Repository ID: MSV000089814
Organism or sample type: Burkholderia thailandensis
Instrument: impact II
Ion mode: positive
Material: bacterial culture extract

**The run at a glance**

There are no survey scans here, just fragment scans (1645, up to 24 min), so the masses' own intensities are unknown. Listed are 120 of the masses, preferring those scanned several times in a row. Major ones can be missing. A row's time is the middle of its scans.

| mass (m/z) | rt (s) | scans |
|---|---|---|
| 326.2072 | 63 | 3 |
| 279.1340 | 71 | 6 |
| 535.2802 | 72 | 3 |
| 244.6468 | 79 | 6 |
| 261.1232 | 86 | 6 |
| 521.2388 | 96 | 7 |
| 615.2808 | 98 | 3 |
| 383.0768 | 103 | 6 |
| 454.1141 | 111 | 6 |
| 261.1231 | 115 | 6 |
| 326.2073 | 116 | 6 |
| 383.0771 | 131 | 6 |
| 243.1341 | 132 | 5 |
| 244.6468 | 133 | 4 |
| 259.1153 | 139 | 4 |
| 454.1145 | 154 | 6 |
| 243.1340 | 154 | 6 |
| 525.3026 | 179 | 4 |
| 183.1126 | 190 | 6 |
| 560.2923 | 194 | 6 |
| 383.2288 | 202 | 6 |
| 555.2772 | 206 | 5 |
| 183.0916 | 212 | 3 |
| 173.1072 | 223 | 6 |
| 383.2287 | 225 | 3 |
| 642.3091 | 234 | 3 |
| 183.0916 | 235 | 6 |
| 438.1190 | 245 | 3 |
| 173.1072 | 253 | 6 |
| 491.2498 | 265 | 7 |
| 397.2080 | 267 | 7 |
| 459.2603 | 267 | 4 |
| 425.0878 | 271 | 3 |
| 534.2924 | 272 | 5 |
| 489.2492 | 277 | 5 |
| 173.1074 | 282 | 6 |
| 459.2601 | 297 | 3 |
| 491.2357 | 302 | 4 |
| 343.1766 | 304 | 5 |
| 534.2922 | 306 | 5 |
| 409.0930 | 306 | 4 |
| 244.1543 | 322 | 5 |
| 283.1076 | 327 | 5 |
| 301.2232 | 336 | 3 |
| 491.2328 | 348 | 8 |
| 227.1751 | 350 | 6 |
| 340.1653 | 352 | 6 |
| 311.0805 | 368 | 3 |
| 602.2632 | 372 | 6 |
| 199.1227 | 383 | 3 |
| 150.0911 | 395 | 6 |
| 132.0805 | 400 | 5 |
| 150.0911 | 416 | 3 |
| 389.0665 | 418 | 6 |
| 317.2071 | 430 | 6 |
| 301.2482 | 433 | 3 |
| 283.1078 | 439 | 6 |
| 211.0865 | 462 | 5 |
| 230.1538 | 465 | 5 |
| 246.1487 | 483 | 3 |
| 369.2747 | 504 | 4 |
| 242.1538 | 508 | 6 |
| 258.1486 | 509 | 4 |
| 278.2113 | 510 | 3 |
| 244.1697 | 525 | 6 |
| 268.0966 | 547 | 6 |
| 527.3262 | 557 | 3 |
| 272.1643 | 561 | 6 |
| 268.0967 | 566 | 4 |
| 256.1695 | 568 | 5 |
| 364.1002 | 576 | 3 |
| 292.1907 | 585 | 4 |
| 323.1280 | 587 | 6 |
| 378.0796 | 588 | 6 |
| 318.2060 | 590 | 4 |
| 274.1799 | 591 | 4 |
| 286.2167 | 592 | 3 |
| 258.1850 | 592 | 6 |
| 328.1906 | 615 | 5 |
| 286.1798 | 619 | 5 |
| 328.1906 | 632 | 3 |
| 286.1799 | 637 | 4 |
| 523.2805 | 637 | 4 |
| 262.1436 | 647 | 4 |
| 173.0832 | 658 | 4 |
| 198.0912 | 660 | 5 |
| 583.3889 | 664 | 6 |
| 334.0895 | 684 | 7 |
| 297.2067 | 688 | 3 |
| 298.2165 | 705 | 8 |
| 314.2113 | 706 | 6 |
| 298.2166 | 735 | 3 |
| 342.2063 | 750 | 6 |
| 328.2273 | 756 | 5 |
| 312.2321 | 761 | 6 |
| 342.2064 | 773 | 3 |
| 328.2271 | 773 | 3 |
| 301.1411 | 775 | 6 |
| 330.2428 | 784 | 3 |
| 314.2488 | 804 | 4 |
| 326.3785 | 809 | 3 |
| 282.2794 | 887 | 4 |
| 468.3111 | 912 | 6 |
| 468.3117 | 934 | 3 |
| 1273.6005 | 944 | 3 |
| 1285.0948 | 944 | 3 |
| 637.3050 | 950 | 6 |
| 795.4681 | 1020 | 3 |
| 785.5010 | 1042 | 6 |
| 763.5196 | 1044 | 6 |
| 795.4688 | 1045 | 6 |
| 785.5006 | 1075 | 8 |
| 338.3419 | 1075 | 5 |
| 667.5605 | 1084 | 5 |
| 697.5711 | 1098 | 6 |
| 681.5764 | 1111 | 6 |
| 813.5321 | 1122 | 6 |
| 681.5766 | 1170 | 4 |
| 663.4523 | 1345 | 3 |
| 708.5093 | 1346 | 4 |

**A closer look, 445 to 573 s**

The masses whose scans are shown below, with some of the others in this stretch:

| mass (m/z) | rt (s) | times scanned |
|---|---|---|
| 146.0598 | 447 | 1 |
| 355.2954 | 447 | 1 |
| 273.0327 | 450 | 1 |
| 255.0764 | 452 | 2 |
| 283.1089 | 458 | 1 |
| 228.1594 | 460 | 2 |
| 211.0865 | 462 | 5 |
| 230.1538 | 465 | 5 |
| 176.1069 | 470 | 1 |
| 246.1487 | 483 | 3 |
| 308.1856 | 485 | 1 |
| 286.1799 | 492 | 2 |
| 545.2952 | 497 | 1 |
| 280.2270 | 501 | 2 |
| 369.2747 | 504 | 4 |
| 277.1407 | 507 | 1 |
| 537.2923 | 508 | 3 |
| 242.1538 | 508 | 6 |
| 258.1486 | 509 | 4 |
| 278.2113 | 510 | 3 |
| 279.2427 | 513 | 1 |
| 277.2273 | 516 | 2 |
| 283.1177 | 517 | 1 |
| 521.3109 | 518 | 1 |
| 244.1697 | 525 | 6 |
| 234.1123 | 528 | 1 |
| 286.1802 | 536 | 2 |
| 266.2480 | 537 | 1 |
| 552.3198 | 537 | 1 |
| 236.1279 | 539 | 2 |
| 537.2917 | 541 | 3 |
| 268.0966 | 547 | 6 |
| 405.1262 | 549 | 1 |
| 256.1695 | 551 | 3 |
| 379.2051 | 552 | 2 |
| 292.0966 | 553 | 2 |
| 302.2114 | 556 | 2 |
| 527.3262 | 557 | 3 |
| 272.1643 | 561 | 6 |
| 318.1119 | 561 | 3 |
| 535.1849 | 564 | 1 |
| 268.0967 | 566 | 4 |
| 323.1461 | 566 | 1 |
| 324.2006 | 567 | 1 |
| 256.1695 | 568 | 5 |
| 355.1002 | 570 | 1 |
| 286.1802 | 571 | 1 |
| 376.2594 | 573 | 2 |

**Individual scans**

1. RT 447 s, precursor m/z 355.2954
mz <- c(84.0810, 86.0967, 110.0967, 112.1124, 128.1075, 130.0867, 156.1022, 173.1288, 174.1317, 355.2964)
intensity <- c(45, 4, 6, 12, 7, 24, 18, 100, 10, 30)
The ion is C20H39N2O3+.
Peaks: 355.2964 = C20H39N2O3+ precursor; 173.1288 = C8H17N2O2+; 156.1022 = C8H14NO2+; 130.0867 = C6H12NO2+; 128.1075 = C7H14NO+; 112.1124 = C7H14N+; 110.0967 = C7H12N+; 86.0967 = C5H12N+; 84.0810 = C5H10N+

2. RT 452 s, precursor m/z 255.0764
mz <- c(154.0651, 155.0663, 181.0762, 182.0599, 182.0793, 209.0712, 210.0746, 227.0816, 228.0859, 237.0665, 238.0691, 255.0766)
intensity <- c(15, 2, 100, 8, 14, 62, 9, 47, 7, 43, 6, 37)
Likely formula C14H10N2O3 ([M+H]+, ion C14H11N2O3+).
Candidates for C14H10N2O3 [M+H]+, with the chance of each: 9H-Pyrido(3,4-b)indole-3-carboxylic acid, 1-acetyl-, CC(=O)c1nc(C(=O)O)cc2c1[nH]c1ccccc12, p=15%; O=C(O)c1cc2c([nH]c3ccccc32)c(C=CO)n1 (in silico), p=10%; other, p=75%
Peaks: 255.0766 = C14H11N2O3+ precursor; 237.0665 = C14H9N2O2+ (H2O lost); 227.0816 = C13H11N2O2+ (CO lost); 209.0712 = C13H9N2O+ (CH2O2 lost); 182.0599 = C12H8NO+ (C2H3NO2 lost); 181.0762 = C12H9N2+ (C2H2O3 lost); 154.0651 = C11H8N+

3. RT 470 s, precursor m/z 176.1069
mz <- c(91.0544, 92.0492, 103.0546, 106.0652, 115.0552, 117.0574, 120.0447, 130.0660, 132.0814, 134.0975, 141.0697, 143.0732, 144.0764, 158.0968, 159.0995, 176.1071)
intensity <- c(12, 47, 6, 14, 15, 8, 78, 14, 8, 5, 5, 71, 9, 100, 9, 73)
Likely formula C11H13NO ([M+H]+, ion C11H14NO+).
Peaks: 176.1071 = C11H14NO+ precursor; 158.0968 = C11H12N+ (H2O lost); 143.0732 = C10H9N+•; 141.0697 = C11H9+ (H2O + NH3 lost); 132.0814 = C9H10N+ (C2H4O lost); 130.0660 = C9H8N+ (C2H6O lost); 120.0447 = C7H6NO+ (C4H8 lost); 115.0552 = C9H7+ (C2H7NO lost); 106.0652 = C7H8N+ (C4H6O lost); 103.0546 = C8H7+ (C3H7NO lost); 92.0492 = C6H6N+ (C5H8O lost); 91.0544 = C7H7+ (C4H7NO lost)

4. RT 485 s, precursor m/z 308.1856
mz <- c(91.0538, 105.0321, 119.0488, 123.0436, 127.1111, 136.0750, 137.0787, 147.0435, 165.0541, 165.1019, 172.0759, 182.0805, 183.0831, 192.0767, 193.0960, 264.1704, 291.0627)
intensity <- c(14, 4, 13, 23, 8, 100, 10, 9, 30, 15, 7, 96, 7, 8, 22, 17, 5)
[M+H]+ of C17H25NO4; best candidate, uncertain: Tyr-C8:0, CCCCCCCC(=O)NC(Cc1ccc(O)cc1)C(=O)O. Class: Carboxylic acids and derivatives.
Candidates for C17H25NO4 [M+H]+, with the chance of each: Tyr-C8:0, CCCCCCCC(=O)NC(Cc1ccc(O)cc1)C(=O)O, p=65%; other, p=35%
Peaks: 182.0805 = C9H12NO3+; 165.0541 = C9H9O3+; 147.0435 = C9H7O2+; 136.0750 = C8H10NO+; 127.1111 = C8H15O+; 123.0436 = C7H7O2+; 119.0488 = C8H7O+; 91.0538 = C7H7+

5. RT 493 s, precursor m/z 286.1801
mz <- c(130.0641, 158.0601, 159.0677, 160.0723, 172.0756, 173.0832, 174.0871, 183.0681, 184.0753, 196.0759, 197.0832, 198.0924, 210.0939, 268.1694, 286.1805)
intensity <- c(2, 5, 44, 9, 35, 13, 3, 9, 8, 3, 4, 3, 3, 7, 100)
Likely formula C18H23NO2 ([M+H]+, ion C18H24NO2+). Class: Quinolines and derivatives.
Candidates for C18H23NO2 [M+H]+, with the chance of each: CCCCCCC(=O)CCc1cc(=O)c2ccccc2[nH]1 (in silico), p=15%; 3-methyl-2-octanoyl-1H-quinolin-4-one, CCCCCCCC(=O)c1[nH]c2ccccc2c(=O)c1C, p=6%; CC(=O)CCCCCCCc1cc(=O)c2ccccc2[nH]1, p=3%; other, p=76%
Peaks: 286.1805 = C18H24NO2+ precursor; 268.1694 = C18H22NO+ (H2O lost); 184.0753 = C12H10NO+; 183.0681 = C12H9NO+•; 173.0832 = C11H11NO+•; 172.0756 = C11H10NO+; 159.0677 = C10H9NO+•; 158.0601 = C10H8NO+

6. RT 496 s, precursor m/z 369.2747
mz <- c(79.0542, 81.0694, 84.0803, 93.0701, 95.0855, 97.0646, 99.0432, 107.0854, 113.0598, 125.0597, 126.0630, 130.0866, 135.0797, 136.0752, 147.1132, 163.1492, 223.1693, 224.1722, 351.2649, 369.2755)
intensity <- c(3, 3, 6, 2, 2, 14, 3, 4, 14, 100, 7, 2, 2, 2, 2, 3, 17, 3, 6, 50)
Likely formula C20H36N2O4 ([M+H]+, ion C20H37N2O4+).
Peaks: 369.2755 = C20H37N2O4+ precursor; 351.2649 = C20H35N2O3+ (H2O lost); 223.1693 = C14H23O2+; 125.0597 = C7H9O2+; 113.0598 = C6H9O2+; 107.0854 = C8H11+; 97.0646 = C6H9O+; 84.0803 = C5H10N+

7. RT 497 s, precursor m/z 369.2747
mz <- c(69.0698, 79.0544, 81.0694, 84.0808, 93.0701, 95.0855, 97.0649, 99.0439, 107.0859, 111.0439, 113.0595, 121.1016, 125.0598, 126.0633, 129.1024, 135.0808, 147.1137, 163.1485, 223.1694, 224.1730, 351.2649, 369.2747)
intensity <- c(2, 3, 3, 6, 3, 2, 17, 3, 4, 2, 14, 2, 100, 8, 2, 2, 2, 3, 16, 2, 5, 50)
Likely formula C20H36N2O4 ([M+H]+, ion C20H37N2O4+).
Peaks: 369.2747 = C20H37N2O4+ precursor; 351.2649 = C20H35N2O3+ (H2O lost); 223.1694 = C14H23O2+; 125.0598 = C7H9O2+; 113.0595 = C6H9O2+; 97.0649 = C6H9O+; 84.0808 = C5H10N+

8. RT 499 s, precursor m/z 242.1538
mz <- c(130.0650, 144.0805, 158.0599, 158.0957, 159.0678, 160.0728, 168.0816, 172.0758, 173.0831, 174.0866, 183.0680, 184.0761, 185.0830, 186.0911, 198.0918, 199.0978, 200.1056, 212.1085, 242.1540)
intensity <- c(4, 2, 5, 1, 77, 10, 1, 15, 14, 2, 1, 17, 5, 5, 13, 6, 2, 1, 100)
The ion is C16H20NO+.
Peaks: 242.1540 = C16H20NO+ precursor; 198.0918 = C13H12NO+ (C3H8 lost); 186.0911 = C12H12NO+ (C4H8 lost); 184.0761 = C12H10NO+ (C4H10 lost); 173.0831 = C11H11NO+•; 172.0758 = C11H10NO+ (C5H10 lost); 159.0678 = C10H9NO+•; 158.0599 = C10H8NO+ (C6H12 lost); 130.0650 = C9H8N+

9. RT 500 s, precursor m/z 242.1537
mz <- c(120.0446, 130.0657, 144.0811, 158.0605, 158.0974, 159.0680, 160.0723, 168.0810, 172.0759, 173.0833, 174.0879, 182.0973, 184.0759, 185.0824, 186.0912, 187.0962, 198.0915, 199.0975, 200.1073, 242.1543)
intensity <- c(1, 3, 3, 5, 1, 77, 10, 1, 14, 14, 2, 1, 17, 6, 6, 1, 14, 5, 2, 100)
The ion is C16H20NO+. Class: Quinolines and derivatives.
Peaks: 242.1543 = C16H20NO+ precursor; 198.0915 = C13H12NO+ (C3H8 lost); 186.0912 = C12H12NO+ (C4H8 lost); 184.0759 = C12H10NO+ (C4H10 lost); 173.0833 = C11H11NO+•; 172.0759 = C11H10NO+ (C5H10 lost); 159.0680 = C10H9NO+•; 158.0605 = C10H8NO+ (C6H12 lost); 130.0657 = C9H8N+

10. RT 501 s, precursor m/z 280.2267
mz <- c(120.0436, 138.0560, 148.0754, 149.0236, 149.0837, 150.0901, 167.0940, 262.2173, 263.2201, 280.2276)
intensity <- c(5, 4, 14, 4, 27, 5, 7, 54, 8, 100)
Likely formula C17H29NO2 ([M+H]+, ion C17H30NO2+).
Peaks: 280.2276 = C17H30NO2+ precursor; 262.2173 = C17H28NO+ (H2O lost); 167.0940 = C9H13NO2+•; 149.0837 = C9H11NO+•; 148.0754 = C9H10NO+; 120.0436 = C7H6NO+

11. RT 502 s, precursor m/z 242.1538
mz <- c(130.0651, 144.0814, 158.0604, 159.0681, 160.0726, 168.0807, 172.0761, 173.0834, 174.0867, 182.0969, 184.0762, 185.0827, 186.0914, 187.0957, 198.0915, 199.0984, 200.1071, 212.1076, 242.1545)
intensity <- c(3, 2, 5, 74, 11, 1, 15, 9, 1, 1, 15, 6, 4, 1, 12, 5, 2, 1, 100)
The ion is C16H20NO+.
Peaks: 242.1545 = C16H20NO+ precursor; 198.0915 = C13H12NO+ (C3H8 lost); 186.0914 = C12H12NO+ (C4H8 lost); 184.0762 = C12H10NO+ (C4H10 lost); 173.0834 = C11H11NO+•; 172.0761 = C11H10NO+ (C5H10 lost); 159.0681 = C10H9NO+•; 158.0604 = C10H8NO+ (C6H12 lost)

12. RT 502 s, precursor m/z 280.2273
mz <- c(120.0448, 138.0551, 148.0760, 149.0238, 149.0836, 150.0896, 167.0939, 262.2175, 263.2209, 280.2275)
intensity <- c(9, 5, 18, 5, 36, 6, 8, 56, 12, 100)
Likely formula C17H29NO2 ([M+H]+, ion C17H30NO2+).
Peaks: 280.2275 = C17H30NO2+ precursor; 262.2175 = C17H28NO+ (H2O lost); 167.0939 = C9H13NO2+•; 149.0836 = C9H11NO+•; 148.0760 = C9H10NO+; 138.0551 = C7H8NO2+; 120.0448 = C7H6NO+

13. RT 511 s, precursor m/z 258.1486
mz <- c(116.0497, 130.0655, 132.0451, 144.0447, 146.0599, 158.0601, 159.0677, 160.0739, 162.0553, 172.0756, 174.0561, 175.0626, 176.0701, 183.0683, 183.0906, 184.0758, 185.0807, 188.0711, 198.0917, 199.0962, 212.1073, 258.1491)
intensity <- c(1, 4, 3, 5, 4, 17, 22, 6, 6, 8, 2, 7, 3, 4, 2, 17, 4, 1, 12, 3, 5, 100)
Level 4: C16H19NO2 | [M+H]+.
Peaks: 258.1491 = C16H20NO2+ precursor; 212.1073 = C14H14NO+ (C2H6O lost); 198.0917 = C13H12NO+ (C3H8O lost); 188.0711 = C11H10NO2+ (C5H10 lost); 184.0758 = C12H10NO+ (C4H10O lost); 183.0683 = C12H9NO+•; 176.0701 = C10H10NO2+ (C6H10 lost); 175.0626 = C10H9NO2+•; 172.0756 = C11H10NO+ (C5H10O lost); 162.0553 = C9H8NO2+ (C7H12 lost); 159.0677 = C10H9NO+•; 158.0601 = C10H8NO+; 146.0599 = C9H8NO+; 144.0447 = C9H6NO+; 132.0451 = C8H6NO+; 130.0655 = C9H8N+; 116.0497 = C8H6N+

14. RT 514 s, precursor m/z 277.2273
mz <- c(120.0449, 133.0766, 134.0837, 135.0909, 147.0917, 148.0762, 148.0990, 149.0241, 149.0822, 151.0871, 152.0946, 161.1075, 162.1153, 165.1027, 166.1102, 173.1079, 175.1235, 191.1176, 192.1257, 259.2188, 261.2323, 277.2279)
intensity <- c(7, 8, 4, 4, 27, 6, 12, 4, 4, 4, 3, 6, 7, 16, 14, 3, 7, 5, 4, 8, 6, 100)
The ion is C17H29N2O+.
Peaks: 277.2279 = C17H29N2O+ precursor; 192.1257 = C11H16N2O+•; 191.1176 = C11H15N2O+ (C6H14 lost); 175.1235 = C11H15N2+; 166.1102 = C9H14N2O+•; 165.1027 = C9H13N2O+; 162.1153 = C10H14N2+•; 161.1075 = C10H13N2+; 152.0946 = C8H12N2O+•; 151.0871 = C8H11N2O+; 148.0990 = C9H12N2+•; 148.0762 = C9H10NO+; 147.0917 = C9H11N2+; 135.0909 = C8H11N2+; 134.0837 = C8H10N2+•; 133.0766 = C8H9N2+; 120.0449 = C7H6NO+

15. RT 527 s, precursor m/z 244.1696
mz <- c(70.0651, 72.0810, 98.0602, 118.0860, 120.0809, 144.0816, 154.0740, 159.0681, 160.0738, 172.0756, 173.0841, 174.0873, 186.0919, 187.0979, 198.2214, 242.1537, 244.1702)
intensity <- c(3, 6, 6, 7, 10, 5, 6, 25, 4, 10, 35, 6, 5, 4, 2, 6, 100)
Likely formula C16H21NO ([M+H]+, ion C16H22NO+).
Candidates for C16H21NO [M+H]+, with the chance of each: 2-hexyl-1-methylquinolin-4-one, CCCCCCc1cc(=O)c2ccccc2n1C, p=24%; 3-hexyl-2-methyl-1H-quinolin-4-one, CCCCCCc1c(C)[nH]c2ccccc2c1=O, p=9%; HHQ, CCCCCCCc1cc(=O)c2ccccc2[nH]1, p=7%; other, p=60%
Peaks: 244.1702 = C16H22NO+ precursor; 186.0919 = C12H12NO+ (C4H10 lost); 173.0841 = C11H11NO+•; 172.0756 = C11H10NO+ (C5H12 lost); 159.0681 = C10H9NO+•; 144.0816 = C10H10N+; 120.0809 = C8H10N+; 98.0602 = C5H8NO+; 72.0810 = C4H10N+; 70.0651 = C4H8N+

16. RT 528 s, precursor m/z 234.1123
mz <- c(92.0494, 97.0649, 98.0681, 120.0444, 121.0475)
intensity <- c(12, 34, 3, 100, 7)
Likely formula C13H15NO3 ([M+H]+, ion C13H16NO3+).
Candidates for C13H15NO3 [M+H]+, with the chance of each: 2-(hex-2-enoylamino)benzoic acid, CCCC=CC(=O)Nc1ccccc1C(=O)O, p=23%; other, p=77%
Peaks: 120.0444 = C7H6NO+; 97.0649 = C6H9O+; 92.0494 = C6H6N+

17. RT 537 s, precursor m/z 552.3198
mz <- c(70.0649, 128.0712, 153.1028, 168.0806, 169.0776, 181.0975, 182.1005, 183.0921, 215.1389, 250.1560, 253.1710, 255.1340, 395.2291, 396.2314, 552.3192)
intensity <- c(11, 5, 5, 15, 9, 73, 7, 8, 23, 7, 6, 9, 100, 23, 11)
Fragments with one fitting formula: 153.1028 C8H13N2O+, 70.0649 C4H8N+. No formula scored well. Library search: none.

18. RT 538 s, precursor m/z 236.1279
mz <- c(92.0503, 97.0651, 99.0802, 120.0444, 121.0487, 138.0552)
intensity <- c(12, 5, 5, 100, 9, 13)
Likely formula C13H17NO3 ([M+H]+, ion C13H18NO3+).
Peaks: 138.0552 = C7H8NO2+ (C6H10O lost); 120.0444 = C7H6NO+; 99.0802 = C6H11O+; 97.0651 = C6H9O+; 92.0503 = C6H6N+

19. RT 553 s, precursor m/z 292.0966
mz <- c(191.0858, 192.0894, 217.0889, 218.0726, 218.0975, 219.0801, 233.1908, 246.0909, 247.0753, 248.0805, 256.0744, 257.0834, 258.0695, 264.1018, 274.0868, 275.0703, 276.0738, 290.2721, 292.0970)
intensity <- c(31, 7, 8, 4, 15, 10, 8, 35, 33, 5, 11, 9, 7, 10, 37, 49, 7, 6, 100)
Likely formula C18H13NO3 ([M+H]+, ion C18H14NO3+).
Peaks: 292.0970 = C18H14NO3+ precursor; 275.0703 = C18H11O3+ (NH3 lost); 274.0868 = C18H12NO2+ (H2O lost); 264.1018 = C17H14NO2+ (CO lost); 257.0834 = C18H11NO+•; 247.0753 = C17H11O2+ (CH3NO lost); 246.0909 = C17H12NO+ (CH2O2 lost); 219.0801 = C16H11O+ (C2H3NO2 lost); 217.0889 = C16H11N+•; 191.0858 = C15H11+

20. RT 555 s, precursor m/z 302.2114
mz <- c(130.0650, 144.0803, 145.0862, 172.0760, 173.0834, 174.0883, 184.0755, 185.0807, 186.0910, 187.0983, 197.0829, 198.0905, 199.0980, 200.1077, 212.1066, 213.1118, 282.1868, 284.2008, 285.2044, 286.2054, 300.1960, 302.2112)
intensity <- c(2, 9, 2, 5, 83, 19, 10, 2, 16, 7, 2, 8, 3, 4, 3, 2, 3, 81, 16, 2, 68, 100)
Likely formula C19H27NO2 ([M+H]+, ion C19H28NO2+).
Candidates for C19H27NO2 [M+H]+, with the chance of each: CCCCCCCCCc1c(C)c(O)c2ccccc2[n+]1[O-], p=26%; Cc1c(CCCCCCCCCO)[nH]c2ccccc2c1=O (in silico), p=4%; other, p=70%
Peaks: 302.2112 = C19H28NO2+ precursor; 284.2008 = C19H26NO+ (H2O lost); 200.1077 = C13H14NO+; 186.0910 = C12H12NO+; 173.0834 = C11H11NO+•; 172.0760 = C11H10NO+; 144.0803 = C10H10N+

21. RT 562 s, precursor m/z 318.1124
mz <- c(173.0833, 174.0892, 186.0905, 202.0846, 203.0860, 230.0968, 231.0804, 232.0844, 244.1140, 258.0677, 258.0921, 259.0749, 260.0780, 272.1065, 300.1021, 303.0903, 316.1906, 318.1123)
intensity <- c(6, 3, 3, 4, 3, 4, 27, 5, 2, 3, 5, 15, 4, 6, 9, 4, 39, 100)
Best ion formula, uncertain: C20H16NO3+.
Peaks: 318.1123 = C20H16NO3+ precursor; 300.1021 = C20H14NO2+ (H2O lost); 272.1065 = C19H14NO+ (CH2O2 lost); 259.0749 = C18H11O2+ (C2H5NO lost); 258.0921 = C18H12NO+ (C2H4O2 lost); 231.0804 = C17H11O+ (C3H5NO2 lost); 230.0968 = C17H12N+ (C3H4O3 lost); 203.0860 = C16H11+; 186.0905 = C12H12NO+; 173.0833 = C11H11NO+•

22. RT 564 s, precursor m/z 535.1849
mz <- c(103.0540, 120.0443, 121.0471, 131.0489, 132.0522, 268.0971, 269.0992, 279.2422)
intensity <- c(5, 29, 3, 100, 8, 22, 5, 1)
Fragments with one fitting formula: 103.0540 C8H7+. Formula candidates: C24H31N4O8S+, score 0.22. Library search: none.

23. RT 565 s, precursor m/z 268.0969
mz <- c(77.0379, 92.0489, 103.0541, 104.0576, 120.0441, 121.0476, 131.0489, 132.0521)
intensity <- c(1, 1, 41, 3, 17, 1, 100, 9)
The ion is C16H14NO3+.
Peaks: 131.0489 = C9H7O+; 120.0441 = C7H6NO+; 103.0541 = C8H7+

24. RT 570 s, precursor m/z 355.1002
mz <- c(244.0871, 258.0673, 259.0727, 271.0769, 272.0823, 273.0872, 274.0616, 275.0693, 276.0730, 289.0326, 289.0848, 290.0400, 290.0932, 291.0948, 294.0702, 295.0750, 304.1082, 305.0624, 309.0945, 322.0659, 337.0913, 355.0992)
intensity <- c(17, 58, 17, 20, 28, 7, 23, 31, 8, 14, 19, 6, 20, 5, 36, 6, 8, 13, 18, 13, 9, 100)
Best ion formula, uncertain: C18H13F2N4O2+.
Candidates for C18H12F2N4O2 [M+H]+, with the chance of each: COC(=O)c1c(N)n(-c2ccc(F)cc2F)c2nc3ccccc3nc12, p=32%; other, p=68%
Peaks: 355.0992 = C18H13F2N4O2+ precursor; 322.0659 = C17H8F2N4O+•; 309.0945 = C17H11F2N4+ (CH2O2 lost); 305.0624 = C17H7F2N4+; 294.0702 = C16H8F2N4+•; 290.0932 = C17H12N3O2+ (CHF2N lost); 289.0848 = C17H11N3O2+•; 275.0693 = C16H9N3O2+•; 258.0673 = C13H9FN3O2+ (C5H4FN lost)

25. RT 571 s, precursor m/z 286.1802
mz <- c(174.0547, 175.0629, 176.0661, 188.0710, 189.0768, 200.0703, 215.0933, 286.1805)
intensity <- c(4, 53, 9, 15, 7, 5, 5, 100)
Likely formula C18H23NO2 ([M+H]+, ion C18H24NO2+).
Peaks: 286.1805 = C18H24NO2+ precursor; 200.0703 = C12H10NO2+ (C6H14 lost); 188.0710 = C11H10NO2+ (C7H14 lost); 175.0629 = C10H9NO2+•; 174.0547 = C10H8NO2+

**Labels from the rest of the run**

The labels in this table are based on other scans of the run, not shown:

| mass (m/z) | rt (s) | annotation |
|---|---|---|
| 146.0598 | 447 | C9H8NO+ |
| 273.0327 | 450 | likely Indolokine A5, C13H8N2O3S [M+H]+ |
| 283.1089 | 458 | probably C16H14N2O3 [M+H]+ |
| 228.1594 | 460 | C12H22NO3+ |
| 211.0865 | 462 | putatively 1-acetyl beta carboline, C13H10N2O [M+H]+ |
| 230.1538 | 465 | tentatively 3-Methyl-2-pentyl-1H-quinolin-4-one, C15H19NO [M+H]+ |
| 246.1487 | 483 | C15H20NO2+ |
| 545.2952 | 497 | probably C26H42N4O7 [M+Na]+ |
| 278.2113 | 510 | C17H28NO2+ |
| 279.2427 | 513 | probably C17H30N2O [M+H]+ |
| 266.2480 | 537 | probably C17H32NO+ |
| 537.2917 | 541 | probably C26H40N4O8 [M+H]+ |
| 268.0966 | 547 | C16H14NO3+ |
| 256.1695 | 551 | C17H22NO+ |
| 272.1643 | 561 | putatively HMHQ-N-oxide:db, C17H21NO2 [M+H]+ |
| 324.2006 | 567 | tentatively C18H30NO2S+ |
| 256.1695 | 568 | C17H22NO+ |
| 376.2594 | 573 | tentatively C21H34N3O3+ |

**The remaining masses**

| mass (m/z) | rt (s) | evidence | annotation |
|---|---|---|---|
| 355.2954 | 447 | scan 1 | C20H39N2O3+ |
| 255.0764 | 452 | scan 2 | probably C14H10N2O3 [M+H]+ |
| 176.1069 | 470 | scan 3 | probably C11H13NO [M+H]+ |
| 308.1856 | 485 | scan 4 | tentatively Tyr-C8:0, C17H25NO4 [M+H]+ |
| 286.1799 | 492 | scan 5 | probably C18H23NO2 [M+H]+ |
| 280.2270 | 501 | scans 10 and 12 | probably C17H29NO2 [M+H]+ |
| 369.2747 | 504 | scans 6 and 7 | probably C20H36N2O4 [M+H]+ |
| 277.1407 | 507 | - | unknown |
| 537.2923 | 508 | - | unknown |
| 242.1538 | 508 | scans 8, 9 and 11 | C16H20NO+ |
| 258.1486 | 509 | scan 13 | probably C16H19NO2 [M+H]+ |
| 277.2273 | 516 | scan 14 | C17H29N2O+ |
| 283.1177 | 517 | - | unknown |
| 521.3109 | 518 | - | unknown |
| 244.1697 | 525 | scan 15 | probably C16H21NO [M+H]+ |
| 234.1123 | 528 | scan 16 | probably C13H15NO3 [M+H]+ |
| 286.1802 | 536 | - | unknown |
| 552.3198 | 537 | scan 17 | unknown |
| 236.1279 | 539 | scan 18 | probably C13H17NO3 [M+H]+ |
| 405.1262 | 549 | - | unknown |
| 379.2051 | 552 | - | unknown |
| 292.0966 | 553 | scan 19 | probably C18H13NO3 [M+H]+ |
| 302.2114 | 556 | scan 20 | probably C19H27NO2 [M+H]+ |
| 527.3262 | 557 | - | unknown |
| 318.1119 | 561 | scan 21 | tentatively C20H16NO3+ |
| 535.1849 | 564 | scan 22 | unknown |
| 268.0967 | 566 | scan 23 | C16H14NO3+ |
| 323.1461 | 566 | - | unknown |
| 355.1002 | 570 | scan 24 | tentatively C18H13F2N4O2+ |
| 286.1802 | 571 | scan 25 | probably C18H23NO2 [M+H]+ |